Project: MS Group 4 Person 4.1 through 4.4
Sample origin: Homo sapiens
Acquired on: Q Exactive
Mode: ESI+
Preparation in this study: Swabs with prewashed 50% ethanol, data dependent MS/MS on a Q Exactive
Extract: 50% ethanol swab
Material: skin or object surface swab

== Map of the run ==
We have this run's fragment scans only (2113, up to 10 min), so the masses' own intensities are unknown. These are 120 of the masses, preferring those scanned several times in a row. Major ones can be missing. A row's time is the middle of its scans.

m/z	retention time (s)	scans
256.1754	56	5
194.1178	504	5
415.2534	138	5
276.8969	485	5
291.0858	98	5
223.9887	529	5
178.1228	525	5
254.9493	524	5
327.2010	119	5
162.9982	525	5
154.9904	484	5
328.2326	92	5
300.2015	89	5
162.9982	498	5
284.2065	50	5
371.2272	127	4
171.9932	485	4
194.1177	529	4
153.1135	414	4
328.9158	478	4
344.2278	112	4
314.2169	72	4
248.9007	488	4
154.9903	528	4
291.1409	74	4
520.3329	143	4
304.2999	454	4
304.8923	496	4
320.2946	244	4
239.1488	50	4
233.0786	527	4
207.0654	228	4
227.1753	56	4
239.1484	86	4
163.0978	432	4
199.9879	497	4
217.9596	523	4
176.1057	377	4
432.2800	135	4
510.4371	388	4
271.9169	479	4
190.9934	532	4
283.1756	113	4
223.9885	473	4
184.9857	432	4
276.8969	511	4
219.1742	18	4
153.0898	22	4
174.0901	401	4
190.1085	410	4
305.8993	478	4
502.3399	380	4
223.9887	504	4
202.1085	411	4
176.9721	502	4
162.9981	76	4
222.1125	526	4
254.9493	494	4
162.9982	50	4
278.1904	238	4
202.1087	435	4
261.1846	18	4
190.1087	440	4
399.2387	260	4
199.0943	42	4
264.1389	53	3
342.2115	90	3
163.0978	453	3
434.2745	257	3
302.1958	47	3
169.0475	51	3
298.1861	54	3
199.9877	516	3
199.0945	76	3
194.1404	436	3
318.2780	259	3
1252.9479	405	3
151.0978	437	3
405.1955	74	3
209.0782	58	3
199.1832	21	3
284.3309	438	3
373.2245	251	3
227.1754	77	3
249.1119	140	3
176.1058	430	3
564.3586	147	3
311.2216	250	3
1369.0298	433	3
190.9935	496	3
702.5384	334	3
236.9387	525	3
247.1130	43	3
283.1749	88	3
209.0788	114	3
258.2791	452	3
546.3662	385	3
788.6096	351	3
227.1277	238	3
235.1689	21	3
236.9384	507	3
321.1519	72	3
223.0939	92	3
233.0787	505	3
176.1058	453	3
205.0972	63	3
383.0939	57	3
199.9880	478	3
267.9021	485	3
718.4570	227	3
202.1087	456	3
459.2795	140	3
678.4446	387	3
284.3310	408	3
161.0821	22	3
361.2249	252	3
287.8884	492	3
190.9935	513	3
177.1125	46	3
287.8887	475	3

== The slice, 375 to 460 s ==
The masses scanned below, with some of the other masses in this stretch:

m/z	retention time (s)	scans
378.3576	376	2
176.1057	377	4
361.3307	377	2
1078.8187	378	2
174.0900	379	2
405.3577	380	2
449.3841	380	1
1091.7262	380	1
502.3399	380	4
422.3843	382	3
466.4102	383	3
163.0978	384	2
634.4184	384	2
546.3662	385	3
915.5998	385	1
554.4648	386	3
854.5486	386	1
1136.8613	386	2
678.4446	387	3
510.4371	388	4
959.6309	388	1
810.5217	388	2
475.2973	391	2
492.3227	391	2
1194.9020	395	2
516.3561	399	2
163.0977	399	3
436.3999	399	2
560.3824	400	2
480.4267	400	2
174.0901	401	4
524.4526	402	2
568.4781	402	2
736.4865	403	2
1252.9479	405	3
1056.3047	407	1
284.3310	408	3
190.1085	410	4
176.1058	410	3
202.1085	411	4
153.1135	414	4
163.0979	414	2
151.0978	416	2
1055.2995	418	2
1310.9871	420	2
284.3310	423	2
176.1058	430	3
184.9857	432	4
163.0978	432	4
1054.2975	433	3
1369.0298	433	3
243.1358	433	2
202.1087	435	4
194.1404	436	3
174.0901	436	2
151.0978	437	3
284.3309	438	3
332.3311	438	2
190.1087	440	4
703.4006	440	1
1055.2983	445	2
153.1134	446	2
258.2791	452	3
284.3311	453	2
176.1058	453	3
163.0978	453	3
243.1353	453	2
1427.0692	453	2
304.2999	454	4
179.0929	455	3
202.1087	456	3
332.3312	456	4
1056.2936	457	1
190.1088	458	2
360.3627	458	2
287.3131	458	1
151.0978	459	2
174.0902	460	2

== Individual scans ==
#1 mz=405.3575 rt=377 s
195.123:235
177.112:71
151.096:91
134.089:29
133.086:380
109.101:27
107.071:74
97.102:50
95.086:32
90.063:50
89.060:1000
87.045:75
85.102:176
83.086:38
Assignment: [M+H]+ of C23H48O5; a weak lead is 2-[2-[2-(2-pentadecoxyethoxy)ethoxy]ethoxy]ethanol, CCCCCCCCCCCCCCCOCCOCCOCCOCCO or something close to it. Confidence 0.69. Likely class: Organooxygen compounds.
Peak assignments: 195.123: C8H19O5+; 151.096: C6H15O4+; 107.071: C4H11O3+; 97.102: C7H13+; 87.045: C4H7O2+; 85.102: C6H13+

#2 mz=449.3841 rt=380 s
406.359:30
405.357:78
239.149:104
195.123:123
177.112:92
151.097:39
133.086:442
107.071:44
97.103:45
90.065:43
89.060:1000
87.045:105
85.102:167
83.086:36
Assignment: [M+H]+ of C25H52O6; a weak lead is CCCCCCCCCCCCCCCOCCOCCOCCOCCOCCO or something close to it. Confidence 0.54.
Peak assignments: 405.357: C23H49O5+; 239.149: C10H23O6+; 195.123: C8H19O5+; 107.071: C4H11O3+; 87.045: C4H7O2+; 85.102: C6H13+

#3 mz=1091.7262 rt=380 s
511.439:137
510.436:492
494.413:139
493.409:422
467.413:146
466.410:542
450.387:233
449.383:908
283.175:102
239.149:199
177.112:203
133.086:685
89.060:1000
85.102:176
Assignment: Fragments with one fitting formula: 89.060 C4H9O2+, 85.102 C6H13+. Commonly read as 89.060 (polyethylene glycol unit), though other structures fit. Formula: undetermined. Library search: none.

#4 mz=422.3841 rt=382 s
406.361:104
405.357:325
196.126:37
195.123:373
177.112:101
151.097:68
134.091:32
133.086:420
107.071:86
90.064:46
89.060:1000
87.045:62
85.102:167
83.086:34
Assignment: Appears at about the same time as scan 1, and together they fit one molecule, C23H48O5, as [M+H]+ there and [M+NH4]+ here. [M+NH4]+ of C23H48O5; a weak lead is 2-[2-[2-(2-pentadecoxyethoxy)ethoxy]ethoxy]ethanol, CCCCCCCCCCCCCCCOCCOCCOCCOCCO or something close to it. Confidence 0.53.
Peak assignments: 405.357: C23H49O5+; 195.123: C8H19O5+; 151.097: C6H15O4+; 107.071: C4H11O3+; 87.045: C4H7O2+; 85.102: C6H13+

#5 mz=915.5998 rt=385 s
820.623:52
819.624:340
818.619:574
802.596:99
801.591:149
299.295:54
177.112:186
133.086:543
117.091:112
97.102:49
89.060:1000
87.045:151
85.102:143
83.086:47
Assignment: Fragments with one fitting formula: 117.091 C6H13O2+, 89.060 C4H9O2+, 87.045 C4H7O2+, 85.102 C6H13+. Commonly read as 89.060 (polyethylene glycol unit), though other structures fit. Formula: undetermined. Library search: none.

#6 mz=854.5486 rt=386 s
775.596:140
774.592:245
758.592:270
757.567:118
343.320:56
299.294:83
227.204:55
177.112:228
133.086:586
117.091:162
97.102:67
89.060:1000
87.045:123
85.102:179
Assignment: Neutral losses: SO3 to 774.592. Fragments with one fitting formula: 117.091 C6H13O2+, 97.102 C7H13+, 89.060 C4H9O2+, 87.045 C4H7O2+, 85.102 C6H13+. Commonly read as 89.060 (polyethylene glycol unit), though other structures fit. Formula: undetermined. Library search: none.

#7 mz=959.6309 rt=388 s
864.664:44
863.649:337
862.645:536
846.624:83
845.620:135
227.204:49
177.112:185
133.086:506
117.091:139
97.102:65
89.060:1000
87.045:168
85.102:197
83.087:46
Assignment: Fragments with one fitting formula: 117.091 C6H13O2+, 97.102 C7H13+, 89.060 C4H9O2+, 87.045 C4H7O2+, 85.102 C6H13+. Commonly read as 89.060 (polyethylene glycol unit), though other structures fit. Formula: undetermined. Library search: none.

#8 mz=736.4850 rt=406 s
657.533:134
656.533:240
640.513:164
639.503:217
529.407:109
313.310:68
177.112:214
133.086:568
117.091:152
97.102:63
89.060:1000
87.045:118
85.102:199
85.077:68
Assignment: [M+NH4]+ of C34H70O13S; a weak lead is CCCCCCCCCCCCCCCCOCCOCCOCCOCCOCCOCCOCCOCCOCCOS(=O)(=O)O or something close to it. Confidence 0.55.
Peak assignments: 639.503: C34H71O10+; 313.310: C20H41O2+; 117.091: C6H13O2+; 97.102: C7H13+; 89.060: C4H9O2+; 87.045: C4H7O2+; 85.102: C6H13+

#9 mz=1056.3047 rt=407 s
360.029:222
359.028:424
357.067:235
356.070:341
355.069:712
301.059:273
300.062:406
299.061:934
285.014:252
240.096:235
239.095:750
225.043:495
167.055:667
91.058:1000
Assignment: Reads as siloxane background ion. Confidence 0.95.

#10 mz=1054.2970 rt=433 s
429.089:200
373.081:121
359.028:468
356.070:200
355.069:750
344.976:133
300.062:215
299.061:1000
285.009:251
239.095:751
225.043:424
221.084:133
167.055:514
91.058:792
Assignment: Reads as siloxane background ion. Confidence 0.95.

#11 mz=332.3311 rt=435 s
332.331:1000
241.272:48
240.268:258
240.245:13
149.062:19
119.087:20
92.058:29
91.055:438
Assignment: The ion is C23H42N+. Confidence 1.00. Likely class: Benzene and substituted derivatives.
Peak assignments: 332.331: C23H42N+ (precursor); 240.268: C16H34N+; 91.055: C7H7+

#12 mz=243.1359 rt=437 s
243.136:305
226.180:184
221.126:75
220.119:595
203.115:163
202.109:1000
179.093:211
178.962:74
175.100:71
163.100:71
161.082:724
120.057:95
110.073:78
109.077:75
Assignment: The ion is C12H15N6+. Another ion of the same compound would help confirm this. Confidence 0.95.
Peak assignments: 243.136: C12H15N6+ (precursor); 202.109: C10H12N5+; 161.082: C8H9N4+

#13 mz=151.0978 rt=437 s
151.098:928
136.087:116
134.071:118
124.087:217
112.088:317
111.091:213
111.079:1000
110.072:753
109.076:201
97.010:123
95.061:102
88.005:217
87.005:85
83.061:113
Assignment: The ion is C7H11N4+. Confidence 0.99.
Peak assignments: 151.098: C7H11N4+ (precursor); 134.071: C7H8N3+; 124.087: C6H10N3+; 112.088: C5H10N3+; 111.091: C6H11N2+; 110.072: C5H8N3+; 109.076: C6H9N2+; 95.061: C5H7N2+; 83.061: C4H7N2+

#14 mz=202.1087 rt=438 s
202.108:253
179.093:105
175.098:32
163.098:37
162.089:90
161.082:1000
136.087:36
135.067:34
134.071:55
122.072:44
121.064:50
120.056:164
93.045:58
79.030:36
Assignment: The ion is C10H12N5+. Confidence 0.99.
Peak assignments: 202.108: C10H12N5+ (precursor); 161.082: C8H9N4+; 134.071: C7H8N3+; 122.072: C6H8N3+; 120.056: C6H6N3+; 93.045: C5H5N2+

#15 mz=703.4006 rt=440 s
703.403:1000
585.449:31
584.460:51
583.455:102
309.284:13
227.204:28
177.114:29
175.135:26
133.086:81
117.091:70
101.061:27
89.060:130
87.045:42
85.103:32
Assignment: Fragments with one fitting formula: 117.091 C6H13O2+, 89.060 C4H9O2+. Commonly read as 89.060 (polyethylene glycol unit), though other structures fit. Formula: undetermined. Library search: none.

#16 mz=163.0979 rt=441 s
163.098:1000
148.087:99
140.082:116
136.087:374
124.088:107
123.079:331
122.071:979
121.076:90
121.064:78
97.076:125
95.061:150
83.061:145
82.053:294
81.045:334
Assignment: The ion is C8H11N4+. Confidence 1.00.
Peak assignments: 163.098: C8H11N4+ (precursor); 136.087: C7H10N3+; 124.088: C6H10N3+; 123.079: C6H9N3+•; 122.071: C6H8N3+; 121.076: C7H9N2+; 97.076: C5H9N2+; 95.061: C5H7N2+; 83.061: C4H7N2+; 81.045: C4H5N2+

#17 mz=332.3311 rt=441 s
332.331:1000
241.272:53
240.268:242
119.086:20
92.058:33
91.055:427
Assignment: The ion is C23H42N+. Confidence 1.00. Likely class: Benzene and substituted derivatives.
Peak assignments: 332.331: C23H42N+ (precursor); 240.268: C16H34N+; 119.086: C9H11+; 91.055: C7H7+

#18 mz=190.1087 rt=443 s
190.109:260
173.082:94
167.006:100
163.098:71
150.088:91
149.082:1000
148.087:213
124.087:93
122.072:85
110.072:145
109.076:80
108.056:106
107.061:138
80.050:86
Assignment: The ion is C9H12N5+. Confidence 0.97.
Peak assignments: 190.109: C9H12N5+ (precursor); 173.082: C9H9N4+; 163.098: C8H11N4+; 149.082: C7H9N4+; 148.087: C8H10N3+; 124.087: C6H10N3+; 122.072: C6H8N3+; 110.072: C5H8N3+; 109.076: C6H9N2+; 108.056: C5H6N3+; 107.061: C6H7N2+; 80.050: C5H6N+

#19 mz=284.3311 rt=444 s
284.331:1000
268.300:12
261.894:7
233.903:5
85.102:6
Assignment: The ion is C19H42N+. Confidence 0.98. Likely class: Organonitrogen compounds.
Peak assignments: 284.331: C19H42N+ (precursor); 268.300: C18H38N+; 85.102: C6H13+

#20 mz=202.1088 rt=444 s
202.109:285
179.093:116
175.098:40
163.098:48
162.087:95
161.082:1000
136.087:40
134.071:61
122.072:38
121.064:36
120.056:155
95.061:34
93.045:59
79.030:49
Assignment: The ion is C10H12N5+. Confidence 0.99.
Peak assignments: 202.109: C10H12N5+ (precursor); 163.098: C8H11N4+; 161.082: C8H9N4+; 136.087: C7H10N3+; 134.071: C7H8N3+; 120.056: C6H6N3+; 93.045: C5H5N2+; 79.030: C4H3N2+

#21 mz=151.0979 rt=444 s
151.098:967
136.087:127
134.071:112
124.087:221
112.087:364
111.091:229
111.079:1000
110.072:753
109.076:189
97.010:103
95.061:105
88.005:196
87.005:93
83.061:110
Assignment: The ion is C7H11N4+. Confidence 0.99.
Peak assignments: 151.098: C7H11N4+ (precursor); 134.071: C7H8N3+; 124.087: C6H10N3+; 112.087: C5H10N3+; 111.091: C6H11N2+; 110.072: C5H8N3+; 109.076: C6H9N2+; 95.061: C5H7N2+; 83.061: C4H7N2+

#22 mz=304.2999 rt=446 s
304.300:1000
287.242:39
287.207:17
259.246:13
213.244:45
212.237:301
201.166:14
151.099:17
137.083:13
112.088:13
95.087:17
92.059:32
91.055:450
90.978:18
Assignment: Benzododecinium, CCCCCCCCCCCC[N+](C)(C)Cc1ccccc1 or a close isomer (C21H38N, [M]+). Confidence 0.90. Likely class: Benzene and substituted derivatives. This scan alone may not settle the call.
Peak assignments: 304.300: C21H38N+ (precursor); 212.237: C14H30N+; 91.055: C7H7+

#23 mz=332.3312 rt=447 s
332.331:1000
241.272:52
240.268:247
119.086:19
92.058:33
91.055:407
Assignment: The ion is C23H42N+. Confidence 1.00. Likely class: Benzene and substituted derivatives.
Peak assignments: 332.331: C23H42N+ (precursor); 240.268: C16H34N+; 119.086: C9H11+; 91.055: C7H7+

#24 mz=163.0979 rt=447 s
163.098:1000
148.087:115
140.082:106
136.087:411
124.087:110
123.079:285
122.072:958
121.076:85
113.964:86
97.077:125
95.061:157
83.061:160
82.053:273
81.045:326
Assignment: The ion is C8H11N4+. Confidence 1.00.
Peak assignments: 163.098: C8H11N4+ (precursor); 136.087: C7H10N3+; 124.087: C6H10N3+; 123.079: C6H9N3+•; 122.072: C6H8N3+; 121.076: C7H9N2+; 97.077: C5H9N2+; 95.061: C5H7N2+; 83.061: C4H7N2+; 81.045: C4H5N2+

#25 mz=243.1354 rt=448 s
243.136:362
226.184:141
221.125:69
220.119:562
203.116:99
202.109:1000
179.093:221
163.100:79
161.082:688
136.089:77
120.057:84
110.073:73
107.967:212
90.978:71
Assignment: The ion is C12H15N6+. Another ion of the same compound would help confirm this. Confidence 0.97.
Peak assignments: 243.136: C12H15N6+ (precursor); 202.109: C10H12N5+; 161.082: C8H9N4+

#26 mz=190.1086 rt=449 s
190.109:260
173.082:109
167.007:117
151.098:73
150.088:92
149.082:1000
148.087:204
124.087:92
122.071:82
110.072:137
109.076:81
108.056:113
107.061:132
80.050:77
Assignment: The ion is C9H12N5+. Confidence 0.97.
Peak assignments: 190.109: C9H12N5+ (precursor); 173.082: C9H9N4+; 151.098: C7H11N4+; 149.082: C7H9N4+; 148.087: C8H10N3+; 124.087: C6H10N3+; 122.071: C6H8N3+; 110.072: C5H8N3+; 109.076: C6H9N2+; 108.056: C5H6N3+; 107.061: C6H7N2+; 80.050: C5H6N+

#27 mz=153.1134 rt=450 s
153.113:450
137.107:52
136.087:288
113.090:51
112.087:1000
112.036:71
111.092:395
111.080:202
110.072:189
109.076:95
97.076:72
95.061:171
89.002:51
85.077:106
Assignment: The ion is C7H13N4+. Confidence 1.00.
Peak assignments: 153.113: C7H13N4+ (precursor); 136.087: C7H10N3+; 112.087: C5H10N3+; 111.092: C6H11N2+; 110.072: C5H8N3+; 109.076: C6H9N2+; 97.076: C5H9N2+; 95.061: C5H7N2+; 85.077: C4H9N2+

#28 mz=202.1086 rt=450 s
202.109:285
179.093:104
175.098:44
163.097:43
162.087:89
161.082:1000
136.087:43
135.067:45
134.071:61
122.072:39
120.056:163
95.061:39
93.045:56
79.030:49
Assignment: The ion is C10H12N5+. Confidence 0.99.
Peak assignments: 202.109: C10H12N5+ (precursor); 175.098: C9H11N4+; 163.097: C8H11N4+; 161.082: C8H9N4+; 136.087: C7H10N3+; 135.067: C6H7N4+; 134.071: C7H8N3+; 120.056: C6H6N3+; 93.045: C5H5N2+; 79.030: C4H3N2+

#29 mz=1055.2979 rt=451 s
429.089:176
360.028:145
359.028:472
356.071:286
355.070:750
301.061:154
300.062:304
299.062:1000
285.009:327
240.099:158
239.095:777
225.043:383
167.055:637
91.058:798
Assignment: Reads as siloxane background ion. Confidence 0.95.

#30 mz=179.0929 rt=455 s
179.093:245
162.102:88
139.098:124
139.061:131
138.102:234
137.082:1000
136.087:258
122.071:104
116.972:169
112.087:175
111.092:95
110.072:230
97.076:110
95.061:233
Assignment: The ion is C8H11N4O+. Confidence 0.96.
Peak assignments: 179.093: C8H11N4O+ (precursor); 139.061: C5H7N4O+; 137.082: C6H9N4+; 136.087: C7H10N3+; 122.071: C6H8N3+; 112.087: C5H10N3+; 111.092: C6H11N2+; 110.072: C5H8N3+; 97.076: C5H9N2+; 95.061: C5H7N2+

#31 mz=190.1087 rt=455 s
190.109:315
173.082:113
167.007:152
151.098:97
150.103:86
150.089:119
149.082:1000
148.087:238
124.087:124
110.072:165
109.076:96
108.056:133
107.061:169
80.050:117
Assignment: The ion is C9H12N5+. Confidence 0.97.
Peak assignments: 190.109: C9H12N5+ (precursor); 173.082: C9H9N4+; 151.098: C7H11N4+; 150.103: C8H12N3+; 149.082: C7H9N4+; 148.087: C8H10N3+; 124.087: C6H10N3+; 110.072: C5H8N3+; 109.076: C6H9N2+; 108.056: C5H6N3+; 107.061: C6H7N2+; 80.050: C5H6N+

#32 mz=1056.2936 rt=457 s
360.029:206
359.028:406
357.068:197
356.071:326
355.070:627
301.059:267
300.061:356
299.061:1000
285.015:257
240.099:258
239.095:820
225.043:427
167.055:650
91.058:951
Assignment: Reads as siloxane background ion. Confidence 0.95.

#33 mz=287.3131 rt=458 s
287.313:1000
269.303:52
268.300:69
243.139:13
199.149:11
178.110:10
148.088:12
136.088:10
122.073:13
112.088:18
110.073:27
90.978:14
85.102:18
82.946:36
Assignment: Best ion formula, uncertain: C18H40NO+. The selected precursor is its M+1 isotope peak.

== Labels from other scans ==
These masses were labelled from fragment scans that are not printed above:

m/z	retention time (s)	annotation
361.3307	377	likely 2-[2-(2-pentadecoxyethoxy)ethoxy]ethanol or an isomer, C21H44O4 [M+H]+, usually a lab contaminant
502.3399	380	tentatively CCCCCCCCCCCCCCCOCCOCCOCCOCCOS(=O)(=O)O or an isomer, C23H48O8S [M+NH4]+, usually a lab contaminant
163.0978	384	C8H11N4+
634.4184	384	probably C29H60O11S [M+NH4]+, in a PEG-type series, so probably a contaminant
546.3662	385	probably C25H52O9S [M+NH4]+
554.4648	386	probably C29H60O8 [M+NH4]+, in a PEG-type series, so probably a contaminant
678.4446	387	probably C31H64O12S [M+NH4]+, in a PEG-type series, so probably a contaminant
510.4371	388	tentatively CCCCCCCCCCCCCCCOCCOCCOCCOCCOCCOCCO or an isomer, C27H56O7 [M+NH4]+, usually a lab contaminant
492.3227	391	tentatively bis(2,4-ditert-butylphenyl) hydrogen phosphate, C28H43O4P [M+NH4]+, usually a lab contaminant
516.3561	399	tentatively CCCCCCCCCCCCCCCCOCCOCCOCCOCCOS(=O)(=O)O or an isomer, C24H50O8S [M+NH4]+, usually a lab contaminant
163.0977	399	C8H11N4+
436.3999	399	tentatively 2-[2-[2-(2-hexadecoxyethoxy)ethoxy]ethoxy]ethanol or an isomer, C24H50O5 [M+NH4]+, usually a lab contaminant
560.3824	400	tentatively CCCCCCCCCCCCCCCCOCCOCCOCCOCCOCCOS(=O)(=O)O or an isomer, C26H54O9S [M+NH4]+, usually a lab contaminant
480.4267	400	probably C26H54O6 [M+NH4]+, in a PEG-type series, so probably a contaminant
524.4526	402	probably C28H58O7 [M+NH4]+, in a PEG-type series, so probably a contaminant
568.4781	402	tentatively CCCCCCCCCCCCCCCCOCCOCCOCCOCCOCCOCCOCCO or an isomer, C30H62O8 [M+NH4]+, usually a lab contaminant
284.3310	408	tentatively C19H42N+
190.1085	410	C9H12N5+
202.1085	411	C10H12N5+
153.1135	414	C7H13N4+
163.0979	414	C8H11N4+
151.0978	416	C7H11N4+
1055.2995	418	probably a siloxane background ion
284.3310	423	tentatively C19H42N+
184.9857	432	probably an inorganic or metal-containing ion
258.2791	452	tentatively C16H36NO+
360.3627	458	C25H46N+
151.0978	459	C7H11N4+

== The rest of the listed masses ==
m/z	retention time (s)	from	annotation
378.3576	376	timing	probably [M+NH4]+ of the molecule that gives 361.3307 (likely 2-[2-(2-pentadecoxyethoxy)ethoxy]ethanol or an isomer), usually a lab contaminant
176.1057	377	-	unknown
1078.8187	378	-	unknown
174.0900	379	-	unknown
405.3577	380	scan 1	tentatively 2-[2-[2-(2-pentadecoxyethoxy)ethoxy]ethoxy]ethanol or an isomer, C23H48O5 [M+H]+, usually a lab contaminant
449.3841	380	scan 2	tentatively CCCCCCCCCCCCCCCOCCOCCOCCOCCOCCO or an isomer, C25H52O6 [M+H]+, usually a lab contaminant
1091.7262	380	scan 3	unknown
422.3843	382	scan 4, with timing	probably [M+NH4]+ of the molecule that gives 405.3577 (C23H48O5), usually a lab contaminant
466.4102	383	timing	probably [M+NH4]+ of the molecule that gives 449.3841 (tentatively CCCCCCCCCCCCCCCOCCOCCOCCOCCOCCO or an isomer), usually a lab contaminant
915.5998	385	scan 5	unknown
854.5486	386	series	likely a PEG-type polymer or detergent, one of a series with steps of C2H4O
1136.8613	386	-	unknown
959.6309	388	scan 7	unknown
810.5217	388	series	likely a PEG-type polymer or detergent, one of a series with steps of C2H4O
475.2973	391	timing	probably [M+H]+ of the molecule that gives 492.3227 (C28H43O4P), usually a lab contaminant
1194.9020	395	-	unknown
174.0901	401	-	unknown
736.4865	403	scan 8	tentatively CCCCCCCCCCCCCCCCOCCOCCOCCOCCOCCOCCOCCOCCOCCOS(=O)(=O)O or an isomer, C34H70O13S [M+NH4]+, usually a lab contaminant
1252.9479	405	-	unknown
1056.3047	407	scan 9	probably a siloxane background ion
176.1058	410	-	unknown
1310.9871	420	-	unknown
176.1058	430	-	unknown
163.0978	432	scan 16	C8H11N4+
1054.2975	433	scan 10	probably a siloxane background ion
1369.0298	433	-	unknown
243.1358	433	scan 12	probably C12H15N6+
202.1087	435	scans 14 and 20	C10H12N5+
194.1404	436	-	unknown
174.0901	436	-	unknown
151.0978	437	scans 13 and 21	C7H11N4+
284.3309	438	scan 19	C19H42N+
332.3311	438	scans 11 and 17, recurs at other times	C23H42N+ (perhaps background, or a peak's tail)
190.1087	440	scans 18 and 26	C9H12N5+
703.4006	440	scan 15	unknown
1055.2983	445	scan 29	probably a siloxane background ion
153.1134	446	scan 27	C7H13N4+
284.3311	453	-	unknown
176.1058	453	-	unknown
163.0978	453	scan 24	C8H11N4+
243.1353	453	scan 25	probably C12H15N6+
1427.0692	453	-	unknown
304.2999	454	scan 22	likely Benzododecinium or an isomer, C21H38N [M]+, usually a lab contaminant
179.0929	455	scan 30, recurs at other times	C8H11N4O+ (perhaps background, or a peak's tail)
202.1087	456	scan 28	C10H12N5+
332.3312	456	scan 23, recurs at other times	C23H42N+ (perhaps background, or a peak's tail)
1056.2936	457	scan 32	probably a siloxane background ion
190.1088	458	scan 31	C9H12N5+
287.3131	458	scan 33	perhaps an isotope peak of C18H40NO+
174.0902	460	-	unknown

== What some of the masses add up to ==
- At 377 s, 2 masses probably come from one molecule, likely 2-[2-(2-pentadecoxyethoxy)ethoxy]ethanol or an isomer (C21H44O4), usually a lab contaminant: 361.3307 [M+H]+ and 378.3576 [M+NH4]+.
- At 380 s, 2 masses probably come from one molecule, tentatively 2-[2-[2-(2-pentadecoxyethoxy)ethoxy]ethoxy]ethanol or an isomer (C23H48O5), usually a lab contaminant: 405.3577 [M+H]+ and 422.3843 [M+NH4]+.
- At 380 s, 2 masses probably come from one molecule, tentatively CCCCCCCCCCCCCCCOCCOCCOCCOCCOCCO or an isomer (C25H52O6), usually a lab contaminant: 449.3841 [M+H]+ and 466.4102 [M+NH4]+.
- At 391 s, 2 masses probably come from one molecule, tentatively bis(2,4-ditert-butylphenyl) hydrogen phosphate (C28H43O4P), usually a lab contaminant: 492.3227 [M+NH4]+ and 475.2973 [M+H]+.